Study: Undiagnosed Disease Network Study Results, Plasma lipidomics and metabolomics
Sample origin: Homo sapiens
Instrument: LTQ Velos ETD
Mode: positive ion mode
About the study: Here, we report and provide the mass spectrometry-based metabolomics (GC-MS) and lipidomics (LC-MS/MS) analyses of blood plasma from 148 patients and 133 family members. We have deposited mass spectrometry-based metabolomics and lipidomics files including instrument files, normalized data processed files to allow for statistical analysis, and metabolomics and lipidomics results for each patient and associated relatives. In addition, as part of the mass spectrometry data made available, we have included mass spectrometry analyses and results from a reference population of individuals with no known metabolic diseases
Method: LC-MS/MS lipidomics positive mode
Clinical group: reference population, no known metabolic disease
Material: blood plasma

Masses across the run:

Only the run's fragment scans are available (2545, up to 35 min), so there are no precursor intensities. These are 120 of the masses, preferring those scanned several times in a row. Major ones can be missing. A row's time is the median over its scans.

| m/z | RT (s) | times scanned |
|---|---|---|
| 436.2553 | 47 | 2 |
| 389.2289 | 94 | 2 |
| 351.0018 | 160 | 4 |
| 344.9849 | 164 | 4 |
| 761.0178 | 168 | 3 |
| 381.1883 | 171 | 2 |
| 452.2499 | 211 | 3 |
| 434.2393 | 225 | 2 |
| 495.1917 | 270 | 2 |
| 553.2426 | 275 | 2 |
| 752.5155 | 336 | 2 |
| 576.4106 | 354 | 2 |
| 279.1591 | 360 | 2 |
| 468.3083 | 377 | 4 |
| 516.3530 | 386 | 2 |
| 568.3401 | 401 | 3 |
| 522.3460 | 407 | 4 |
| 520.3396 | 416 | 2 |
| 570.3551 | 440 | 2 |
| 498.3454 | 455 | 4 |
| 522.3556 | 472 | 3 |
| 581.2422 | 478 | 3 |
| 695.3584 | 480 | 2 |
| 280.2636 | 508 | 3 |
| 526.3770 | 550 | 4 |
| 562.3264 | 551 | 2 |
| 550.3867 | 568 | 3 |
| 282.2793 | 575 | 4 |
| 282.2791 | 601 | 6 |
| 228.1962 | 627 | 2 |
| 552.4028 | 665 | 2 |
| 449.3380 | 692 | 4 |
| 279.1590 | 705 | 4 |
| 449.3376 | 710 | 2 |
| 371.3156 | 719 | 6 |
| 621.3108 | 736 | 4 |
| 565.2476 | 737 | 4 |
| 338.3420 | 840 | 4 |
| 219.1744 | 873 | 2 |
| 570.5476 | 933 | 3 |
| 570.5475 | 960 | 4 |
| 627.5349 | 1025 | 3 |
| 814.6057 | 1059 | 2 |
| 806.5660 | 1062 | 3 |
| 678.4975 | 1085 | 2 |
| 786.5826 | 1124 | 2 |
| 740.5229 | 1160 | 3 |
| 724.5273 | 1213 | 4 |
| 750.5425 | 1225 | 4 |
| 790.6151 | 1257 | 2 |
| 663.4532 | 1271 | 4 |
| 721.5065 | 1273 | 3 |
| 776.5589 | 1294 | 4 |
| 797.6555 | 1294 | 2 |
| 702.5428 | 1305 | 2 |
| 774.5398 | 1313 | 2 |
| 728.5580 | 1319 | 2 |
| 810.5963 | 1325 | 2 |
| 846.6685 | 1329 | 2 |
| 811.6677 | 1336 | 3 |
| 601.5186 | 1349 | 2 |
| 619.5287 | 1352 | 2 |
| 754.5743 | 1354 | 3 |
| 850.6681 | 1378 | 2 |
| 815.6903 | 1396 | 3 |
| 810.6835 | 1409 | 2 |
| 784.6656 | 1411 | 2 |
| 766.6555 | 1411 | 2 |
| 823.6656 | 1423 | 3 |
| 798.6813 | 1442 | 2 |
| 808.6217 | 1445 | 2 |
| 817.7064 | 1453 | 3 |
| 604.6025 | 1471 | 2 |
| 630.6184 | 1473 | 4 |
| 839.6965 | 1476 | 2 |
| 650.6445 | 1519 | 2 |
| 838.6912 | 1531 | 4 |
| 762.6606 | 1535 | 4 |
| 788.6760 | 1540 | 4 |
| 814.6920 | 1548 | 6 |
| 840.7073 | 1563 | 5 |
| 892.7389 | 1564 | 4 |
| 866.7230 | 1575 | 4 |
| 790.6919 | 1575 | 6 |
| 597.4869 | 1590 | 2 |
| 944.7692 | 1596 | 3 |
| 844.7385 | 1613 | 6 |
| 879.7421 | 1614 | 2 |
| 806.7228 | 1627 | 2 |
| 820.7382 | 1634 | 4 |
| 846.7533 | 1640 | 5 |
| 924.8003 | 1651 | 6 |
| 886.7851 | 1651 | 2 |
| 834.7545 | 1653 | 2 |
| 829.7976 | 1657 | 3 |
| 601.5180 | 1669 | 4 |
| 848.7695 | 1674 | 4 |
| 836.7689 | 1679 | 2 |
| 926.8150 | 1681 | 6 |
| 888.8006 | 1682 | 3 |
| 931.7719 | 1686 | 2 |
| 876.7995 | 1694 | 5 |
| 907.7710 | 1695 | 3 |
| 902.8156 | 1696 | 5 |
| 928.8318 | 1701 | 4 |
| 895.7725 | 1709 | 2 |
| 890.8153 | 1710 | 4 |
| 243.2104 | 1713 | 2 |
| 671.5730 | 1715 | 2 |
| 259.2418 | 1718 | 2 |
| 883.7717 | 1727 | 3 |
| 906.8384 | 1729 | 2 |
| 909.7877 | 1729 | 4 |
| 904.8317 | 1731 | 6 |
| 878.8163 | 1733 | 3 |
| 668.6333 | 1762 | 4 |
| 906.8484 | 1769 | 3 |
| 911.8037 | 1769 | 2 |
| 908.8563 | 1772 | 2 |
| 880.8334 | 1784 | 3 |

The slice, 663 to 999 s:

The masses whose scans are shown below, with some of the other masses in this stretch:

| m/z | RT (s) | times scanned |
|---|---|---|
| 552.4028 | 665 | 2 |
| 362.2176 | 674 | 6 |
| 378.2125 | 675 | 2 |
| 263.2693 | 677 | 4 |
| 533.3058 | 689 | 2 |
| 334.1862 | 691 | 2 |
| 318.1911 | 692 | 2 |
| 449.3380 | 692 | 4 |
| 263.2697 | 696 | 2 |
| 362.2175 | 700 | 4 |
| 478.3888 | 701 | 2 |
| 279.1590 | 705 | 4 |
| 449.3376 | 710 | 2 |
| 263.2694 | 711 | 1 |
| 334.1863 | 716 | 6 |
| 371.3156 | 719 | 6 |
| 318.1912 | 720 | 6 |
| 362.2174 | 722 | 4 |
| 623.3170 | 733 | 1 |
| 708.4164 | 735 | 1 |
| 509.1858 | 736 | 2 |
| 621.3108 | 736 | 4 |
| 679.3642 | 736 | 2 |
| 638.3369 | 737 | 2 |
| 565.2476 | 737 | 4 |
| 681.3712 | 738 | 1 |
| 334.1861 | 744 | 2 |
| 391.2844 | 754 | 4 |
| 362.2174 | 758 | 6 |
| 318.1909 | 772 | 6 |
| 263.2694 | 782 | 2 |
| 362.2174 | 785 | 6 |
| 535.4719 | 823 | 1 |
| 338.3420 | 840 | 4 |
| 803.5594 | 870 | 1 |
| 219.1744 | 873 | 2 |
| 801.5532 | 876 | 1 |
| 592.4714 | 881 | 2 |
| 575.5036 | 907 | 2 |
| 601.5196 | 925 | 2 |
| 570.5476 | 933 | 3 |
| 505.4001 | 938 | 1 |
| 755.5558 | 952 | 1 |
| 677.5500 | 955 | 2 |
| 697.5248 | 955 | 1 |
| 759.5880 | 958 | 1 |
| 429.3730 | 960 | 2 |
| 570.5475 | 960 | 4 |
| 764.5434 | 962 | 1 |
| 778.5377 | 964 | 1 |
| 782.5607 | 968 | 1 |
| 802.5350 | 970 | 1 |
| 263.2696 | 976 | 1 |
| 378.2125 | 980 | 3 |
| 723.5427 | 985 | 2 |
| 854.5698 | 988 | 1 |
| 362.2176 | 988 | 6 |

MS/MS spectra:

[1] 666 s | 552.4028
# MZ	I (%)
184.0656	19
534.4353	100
Best ion formula, uncertain: C28H59NO7P+. Some main peaks are unassigned, so the spectrum may be mixed.

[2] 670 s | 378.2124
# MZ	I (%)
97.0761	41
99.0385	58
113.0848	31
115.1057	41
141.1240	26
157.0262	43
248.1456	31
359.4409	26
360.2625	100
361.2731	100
By mass alone: 97.0761 C5H9N2+. No confident formula. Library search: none.

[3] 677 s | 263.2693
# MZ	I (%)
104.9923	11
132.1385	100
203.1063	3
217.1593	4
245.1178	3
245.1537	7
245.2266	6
Best ion formula, uncertain: C14H35N2O2+.
Peak assignments:
  132.1385 = C7H18NO+

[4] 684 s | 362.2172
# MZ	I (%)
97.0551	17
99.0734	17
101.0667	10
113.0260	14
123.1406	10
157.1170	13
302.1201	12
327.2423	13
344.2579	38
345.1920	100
The ion is C17H32NO7+. This scan alone may not settle the call.

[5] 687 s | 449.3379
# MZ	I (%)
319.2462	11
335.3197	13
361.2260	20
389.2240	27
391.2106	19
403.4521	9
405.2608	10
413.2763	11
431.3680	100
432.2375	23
Best ion formula, uncertain: C26H45N2O4+. This scan alone may not settle the call.

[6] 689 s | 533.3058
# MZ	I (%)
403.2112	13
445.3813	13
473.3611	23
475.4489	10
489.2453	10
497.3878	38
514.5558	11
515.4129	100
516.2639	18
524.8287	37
Best ion formula, uncertain: C28H46NaO8+. This scan alone may not settle the call.

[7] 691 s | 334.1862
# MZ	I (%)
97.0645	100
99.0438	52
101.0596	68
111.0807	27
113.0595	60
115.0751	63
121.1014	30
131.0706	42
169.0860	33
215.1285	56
Best ion formula, uncertain: C15H28NO7+. The call may need more than this one scan.
Peak assignments:
  215.1285 = C11H19O4+
  169.0860 = C9H13O3+
  131.0706 = C6H11O3+
  121.1014 = C9H13+
  115.0751 = C6H11O2+
  113.0595 = C6H9O2+
  111.0807 = C7H11O+
  101.0596 = C5H9O2+
  99.0438 = C5H7O2+
  97.0645 = C6H9O+

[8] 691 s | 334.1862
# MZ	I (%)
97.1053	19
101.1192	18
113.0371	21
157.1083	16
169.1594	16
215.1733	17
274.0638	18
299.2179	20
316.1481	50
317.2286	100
By mass alone: 169.1594 C11H21O+, 157.1083 C6H13N4O+. No confident formula. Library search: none.

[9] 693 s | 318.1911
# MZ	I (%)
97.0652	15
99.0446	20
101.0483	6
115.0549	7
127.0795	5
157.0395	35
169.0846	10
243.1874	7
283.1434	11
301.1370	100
The ion is C15H28NO6+. This scan alone may not settle the call. Some main peaks are unassigned, so the spectrum may be mixed.

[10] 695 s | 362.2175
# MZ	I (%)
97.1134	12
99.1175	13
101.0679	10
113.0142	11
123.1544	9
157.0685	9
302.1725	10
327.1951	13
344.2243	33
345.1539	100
The ion is C17H32NO7+. This scan alone may not settle the call.

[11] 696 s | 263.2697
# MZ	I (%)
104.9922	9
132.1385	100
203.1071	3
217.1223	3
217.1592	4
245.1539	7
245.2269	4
Best ion formula, uncertain: C14H35N2O2+.
Peak assignments:
  132.1385 = C7H18NO+

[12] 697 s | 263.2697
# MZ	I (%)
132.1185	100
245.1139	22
Best ion formula, uncertain: C14H35N2O2+. This scan alone may not settle the call. Some main peaks are unassigned, so the spectrum may be mixed.

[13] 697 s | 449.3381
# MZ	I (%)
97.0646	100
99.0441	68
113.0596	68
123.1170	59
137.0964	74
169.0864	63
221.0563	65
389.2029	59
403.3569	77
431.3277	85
Best ion formula, uncertain: C26H45N2O4+. This scan alone may not settle the call.
Peak assignments:
  431.3277 = C26H43N2O3+ (loss of H2O)
  169.0864 = C9H13O3+
  137.0964 = C9H13O+
  123.1170 = C9H15+
  113.0596 = C6H9O2+
  99.0441 = C5H7O2+
  97.0646 = C6H9O+

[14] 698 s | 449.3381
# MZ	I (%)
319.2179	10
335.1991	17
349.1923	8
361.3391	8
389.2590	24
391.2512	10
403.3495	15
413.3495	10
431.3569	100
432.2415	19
Best ion formula, uncertain: C26H45N2O4+. This scan alone may not settle the call.

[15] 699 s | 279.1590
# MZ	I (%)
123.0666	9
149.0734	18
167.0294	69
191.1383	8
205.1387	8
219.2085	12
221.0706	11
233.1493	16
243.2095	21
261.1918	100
Best ion formula, uncertain: C16H23O4+. This scan alone may not settle the call. Some main peaks are unassigned, so the spectrum may be mixed.

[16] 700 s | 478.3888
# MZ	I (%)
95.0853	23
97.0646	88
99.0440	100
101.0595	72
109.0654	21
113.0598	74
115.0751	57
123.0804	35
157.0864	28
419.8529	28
Best ion formula, uncertain: C29H52NO4+. This scan alone may not settle the call.
Candidates for C29H53NO5 [M+H-H2O]+, with the chance of each:
  Orlistat, CCCCCCCCCCCC(CC1OC(=O)C1CCCCCC)OC(=O)C(CC(C)C)NC=O 0.20
  not listed 0.80
Peak assignments:
  157.0864 = C8H13O3+
  123.0804 = C8H11O+
  115.0751 = C6H11O2+
  113.0598 = C6H9O2+
  109.0654 = C7H9O+
  101.0595 = C5H9O2+
  99.0440 = C5H7O2+
  97.0646 = C6H9O+
  95.0853 = C7H11+

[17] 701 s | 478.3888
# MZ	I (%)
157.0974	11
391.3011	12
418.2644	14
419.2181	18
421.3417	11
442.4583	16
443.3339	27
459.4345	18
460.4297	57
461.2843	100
Best ion formula, uncertain: C29H52NO4+.

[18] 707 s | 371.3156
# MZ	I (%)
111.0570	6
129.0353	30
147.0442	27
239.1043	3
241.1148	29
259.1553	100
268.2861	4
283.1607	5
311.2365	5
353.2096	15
The ion is C22H43O4+. This scan alone may not settle the call. Some main peaks are unassigned, so the spectrum may be mixed.

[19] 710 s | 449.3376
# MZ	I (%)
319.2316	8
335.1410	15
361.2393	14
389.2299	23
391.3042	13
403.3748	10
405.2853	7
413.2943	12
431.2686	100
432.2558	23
Best ion formula, uncertain: C26H45N2O4+. This scan alone may not settle the call.

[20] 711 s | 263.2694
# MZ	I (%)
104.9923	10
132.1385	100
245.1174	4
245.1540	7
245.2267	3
Best ion formula, uncertain: C14H35N2O2+.
Peak assignments:
  132.1385 = C7H18NO+

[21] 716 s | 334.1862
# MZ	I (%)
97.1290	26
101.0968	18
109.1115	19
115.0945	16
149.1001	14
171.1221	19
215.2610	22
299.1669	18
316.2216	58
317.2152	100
Best ion formula, uncertain: C15H28NO7+. This scan alone may not settle the call.

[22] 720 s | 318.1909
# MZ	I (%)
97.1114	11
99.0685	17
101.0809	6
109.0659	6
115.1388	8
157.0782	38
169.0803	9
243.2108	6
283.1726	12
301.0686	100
The ion is C15H28NO6+. This scan alone may not settle the call. Some main peaks are unassigned, so the spectrum may be mixed.

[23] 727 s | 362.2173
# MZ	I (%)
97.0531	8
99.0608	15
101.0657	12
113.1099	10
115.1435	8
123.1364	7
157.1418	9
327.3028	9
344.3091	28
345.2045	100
The ion is C17H32NO7+. This scan alone may not settle the call.

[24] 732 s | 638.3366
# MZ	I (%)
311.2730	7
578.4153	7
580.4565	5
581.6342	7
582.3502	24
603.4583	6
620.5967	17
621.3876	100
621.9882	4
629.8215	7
Best ion formula, uncertain: C33H54NO7P2+. Another ion of the same compound would help confirm this. Some main peaks are unassigned, so the spectrum may be mixed.

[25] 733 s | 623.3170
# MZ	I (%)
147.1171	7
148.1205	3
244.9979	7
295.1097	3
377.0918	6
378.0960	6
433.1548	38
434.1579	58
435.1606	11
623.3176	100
Best ion formula, uncertain: C33H51O7P2+. The selected precursor is its M+2 isotope peak.

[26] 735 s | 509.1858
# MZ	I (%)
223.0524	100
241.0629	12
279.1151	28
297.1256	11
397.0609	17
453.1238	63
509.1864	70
Likely metal adduct ion.

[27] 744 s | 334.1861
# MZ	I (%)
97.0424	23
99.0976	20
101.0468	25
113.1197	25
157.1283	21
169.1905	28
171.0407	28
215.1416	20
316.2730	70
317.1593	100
The ion is C15H28NO7+. This scan alone may not settle the call.

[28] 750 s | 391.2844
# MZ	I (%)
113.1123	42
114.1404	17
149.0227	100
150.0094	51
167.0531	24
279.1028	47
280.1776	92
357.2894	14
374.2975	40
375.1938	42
Best ion formula, uncertain: C24H39O4+. Some main peaks are unassigned, so the spectrum may be mixed.

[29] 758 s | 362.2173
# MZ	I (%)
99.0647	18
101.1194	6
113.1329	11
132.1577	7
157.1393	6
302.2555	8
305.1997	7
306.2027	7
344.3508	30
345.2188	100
The ion is C17H32NO7+. This scan alone may not settle the call.

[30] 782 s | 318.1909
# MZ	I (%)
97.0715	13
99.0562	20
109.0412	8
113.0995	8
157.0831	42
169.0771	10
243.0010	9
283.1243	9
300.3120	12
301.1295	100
The ion is C15H28NO6+. This scan alone may not settle the call. Some main peaks are unassigned, so the spectrum may be mixed.

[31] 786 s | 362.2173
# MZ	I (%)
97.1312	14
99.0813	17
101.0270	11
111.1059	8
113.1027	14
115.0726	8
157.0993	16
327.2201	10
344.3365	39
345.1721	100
The ion is C17H32NO7+. This scan alone may not settle the call.

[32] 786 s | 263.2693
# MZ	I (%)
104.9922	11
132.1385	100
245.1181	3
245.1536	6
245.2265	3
Best ion formula, uncertain: C14H35N2O2+.
Peak assignments:
  132.1385 = C7H18NO+

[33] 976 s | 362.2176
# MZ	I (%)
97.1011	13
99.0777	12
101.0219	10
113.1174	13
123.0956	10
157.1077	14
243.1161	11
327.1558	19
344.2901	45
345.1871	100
The ion is C17H32NO7+. This scan alone may not settle the call.

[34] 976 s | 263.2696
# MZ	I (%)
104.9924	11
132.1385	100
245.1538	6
Best ion formula, uncertain: C14H35N2O2+.
Peak assignments:
  132.1385 = C7H18NO+

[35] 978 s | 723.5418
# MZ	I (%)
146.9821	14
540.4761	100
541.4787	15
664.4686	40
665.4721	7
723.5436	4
Tentatively the lipid SM 34:2;O2 (C39H77N2O6P, [M+Na]+).
Peak assignments:
  723.5436 = C39H77N2NaO6P+ (precursor)
  664.4686 = C36H68NNaO6P+ (loss of C3H9N)
  146.9821 = C2H5NaO4P+

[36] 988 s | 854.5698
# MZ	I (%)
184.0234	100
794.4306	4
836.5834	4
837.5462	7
Tentatively the lipid PC 42:10 (C50H80NO8P, [M+H]+). This scan alone may not settle the call.
Peak assignments:
  837.5462 = C50H78O8P+ (loss of NH3)
  184.0234 = C7H6NO5+

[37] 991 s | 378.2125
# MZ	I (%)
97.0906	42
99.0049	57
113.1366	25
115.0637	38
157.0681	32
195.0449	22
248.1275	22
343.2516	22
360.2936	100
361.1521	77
No confident formula. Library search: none.

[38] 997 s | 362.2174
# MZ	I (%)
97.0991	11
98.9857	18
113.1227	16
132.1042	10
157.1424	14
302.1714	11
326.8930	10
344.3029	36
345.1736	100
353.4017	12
The ion is C17H32NO7+. This scan alone may not settle the call.

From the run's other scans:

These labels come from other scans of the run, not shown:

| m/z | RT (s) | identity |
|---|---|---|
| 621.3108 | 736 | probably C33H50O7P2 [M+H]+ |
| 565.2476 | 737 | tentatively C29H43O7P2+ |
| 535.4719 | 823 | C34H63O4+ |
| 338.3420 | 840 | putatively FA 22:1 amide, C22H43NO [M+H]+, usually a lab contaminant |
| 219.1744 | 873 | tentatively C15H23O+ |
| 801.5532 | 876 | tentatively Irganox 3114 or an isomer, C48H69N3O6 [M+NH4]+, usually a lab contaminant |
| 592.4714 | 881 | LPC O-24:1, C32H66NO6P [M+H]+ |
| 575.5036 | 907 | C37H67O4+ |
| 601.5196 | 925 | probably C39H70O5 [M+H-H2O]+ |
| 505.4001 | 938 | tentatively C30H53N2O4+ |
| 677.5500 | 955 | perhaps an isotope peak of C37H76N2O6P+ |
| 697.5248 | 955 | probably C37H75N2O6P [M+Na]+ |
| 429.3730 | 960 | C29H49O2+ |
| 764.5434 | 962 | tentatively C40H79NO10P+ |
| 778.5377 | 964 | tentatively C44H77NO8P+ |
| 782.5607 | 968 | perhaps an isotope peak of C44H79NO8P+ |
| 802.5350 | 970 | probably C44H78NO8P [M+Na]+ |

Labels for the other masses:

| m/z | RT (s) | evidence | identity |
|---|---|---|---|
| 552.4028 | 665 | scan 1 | tentatively C28H59NO7P+ (the spectrum may be mixed) |
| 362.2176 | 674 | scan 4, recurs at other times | probably C17H32NO7+ (perhaps background, or a peak's tail) |
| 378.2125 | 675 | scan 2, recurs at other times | no label (perhaps background, or a peak's tail) |
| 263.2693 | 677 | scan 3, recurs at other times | tentatively C14H35N2O2+ (perhaps background, or a peak's tail) |
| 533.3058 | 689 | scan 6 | tentatively C28H46NaO8+ |
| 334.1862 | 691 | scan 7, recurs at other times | tentatively C15H28NO7+ (perhaps background, or a peak's tail) |
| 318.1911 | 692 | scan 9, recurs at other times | probably C15H28NO6+ (the spectrum may be mixed) (perhaps background, or a peak's tail) |
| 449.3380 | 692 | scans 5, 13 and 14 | tentatively C26H45N2O4+ |
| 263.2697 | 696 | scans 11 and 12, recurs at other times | tentatively C14H35N2O2+ (perhaps background, or a peak's tail) |
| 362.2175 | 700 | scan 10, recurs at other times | probably C17H32NO7+ (perhaps background, or a peak's tail) |
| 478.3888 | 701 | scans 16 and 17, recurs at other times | tentatively C29H52NO4+ (perhaps background, or a peak's tail) |
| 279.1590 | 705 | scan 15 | tentatively C16H23O4+ (the spectrum may be mixed) |
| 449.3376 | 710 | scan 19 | tentatively C26H45N2O4+ |
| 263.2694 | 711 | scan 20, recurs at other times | tentatively C14H35N2O2+ (perhaps background, or a peak's tail) |
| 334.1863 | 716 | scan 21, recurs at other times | tentatively C15H28NO7+ (perhaps background, or a peak's tail) |
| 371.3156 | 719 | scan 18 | probably C22H43O4+ (the spectrum may be mixed) |
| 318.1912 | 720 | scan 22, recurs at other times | probably C15H28NO6+ (the spectrum may be mixed) (perhaps background, or a peak's tail) |
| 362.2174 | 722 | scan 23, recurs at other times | probably C17H32NO7+ (perhaps background, or a peak's tail) |
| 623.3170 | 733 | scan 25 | perhaps an isotope peak of C33H51O7P2+ |
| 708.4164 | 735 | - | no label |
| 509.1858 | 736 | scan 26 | probably a metal adduct ion |
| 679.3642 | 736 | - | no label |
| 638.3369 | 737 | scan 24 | tentatively C33H54NO7P2+ (the spectrum may be mixed) |
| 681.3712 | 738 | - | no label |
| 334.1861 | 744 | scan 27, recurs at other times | probably C15H28NO7+ (perhaps background, or a peak's tail) |
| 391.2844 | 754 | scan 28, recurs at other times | tentatively C24H39O4+ (the spectrum may be mixed) (perhaps background, or a peak's tail) |
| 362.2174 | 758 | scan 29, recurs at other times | probably C17H32NO7+ (perhaps background, or a peak's tail) |
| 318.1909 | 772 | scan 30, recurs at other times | probably C15H28NO6+ (the spectrum may be mixed) (perhaps background, or a peak's tail) |
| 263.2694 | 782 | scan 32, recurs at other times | tentatively C14H35N2O2+ (perhaps background, or a peak's tail) |
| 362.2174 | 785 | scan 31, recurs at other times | probably C17H32NO7+ (perhaps background, or a peak's tail) |
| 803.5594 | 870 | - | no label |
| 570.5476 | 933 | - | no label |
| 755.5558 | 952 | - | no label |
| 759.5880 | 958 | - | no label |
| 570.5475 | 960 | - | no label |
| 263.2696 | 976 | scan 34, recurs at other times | tentatively C14H35N2O2+ (perhaps background, or a peak's tail) |
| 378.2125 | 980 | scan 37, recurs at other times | no label (perhaps background, or a peak's tail) |
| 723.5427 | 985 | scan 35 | tentatively SM 34:2;O2, C39H77N2O6P [M+Na]+ |
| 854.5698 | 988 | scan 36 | tentatively PC 42:10, C50H80NO8P [M+H]+ |
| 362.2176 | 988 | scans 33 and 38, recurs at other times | probably C17H32NO7+ (perhaps background, or a peak's tail) |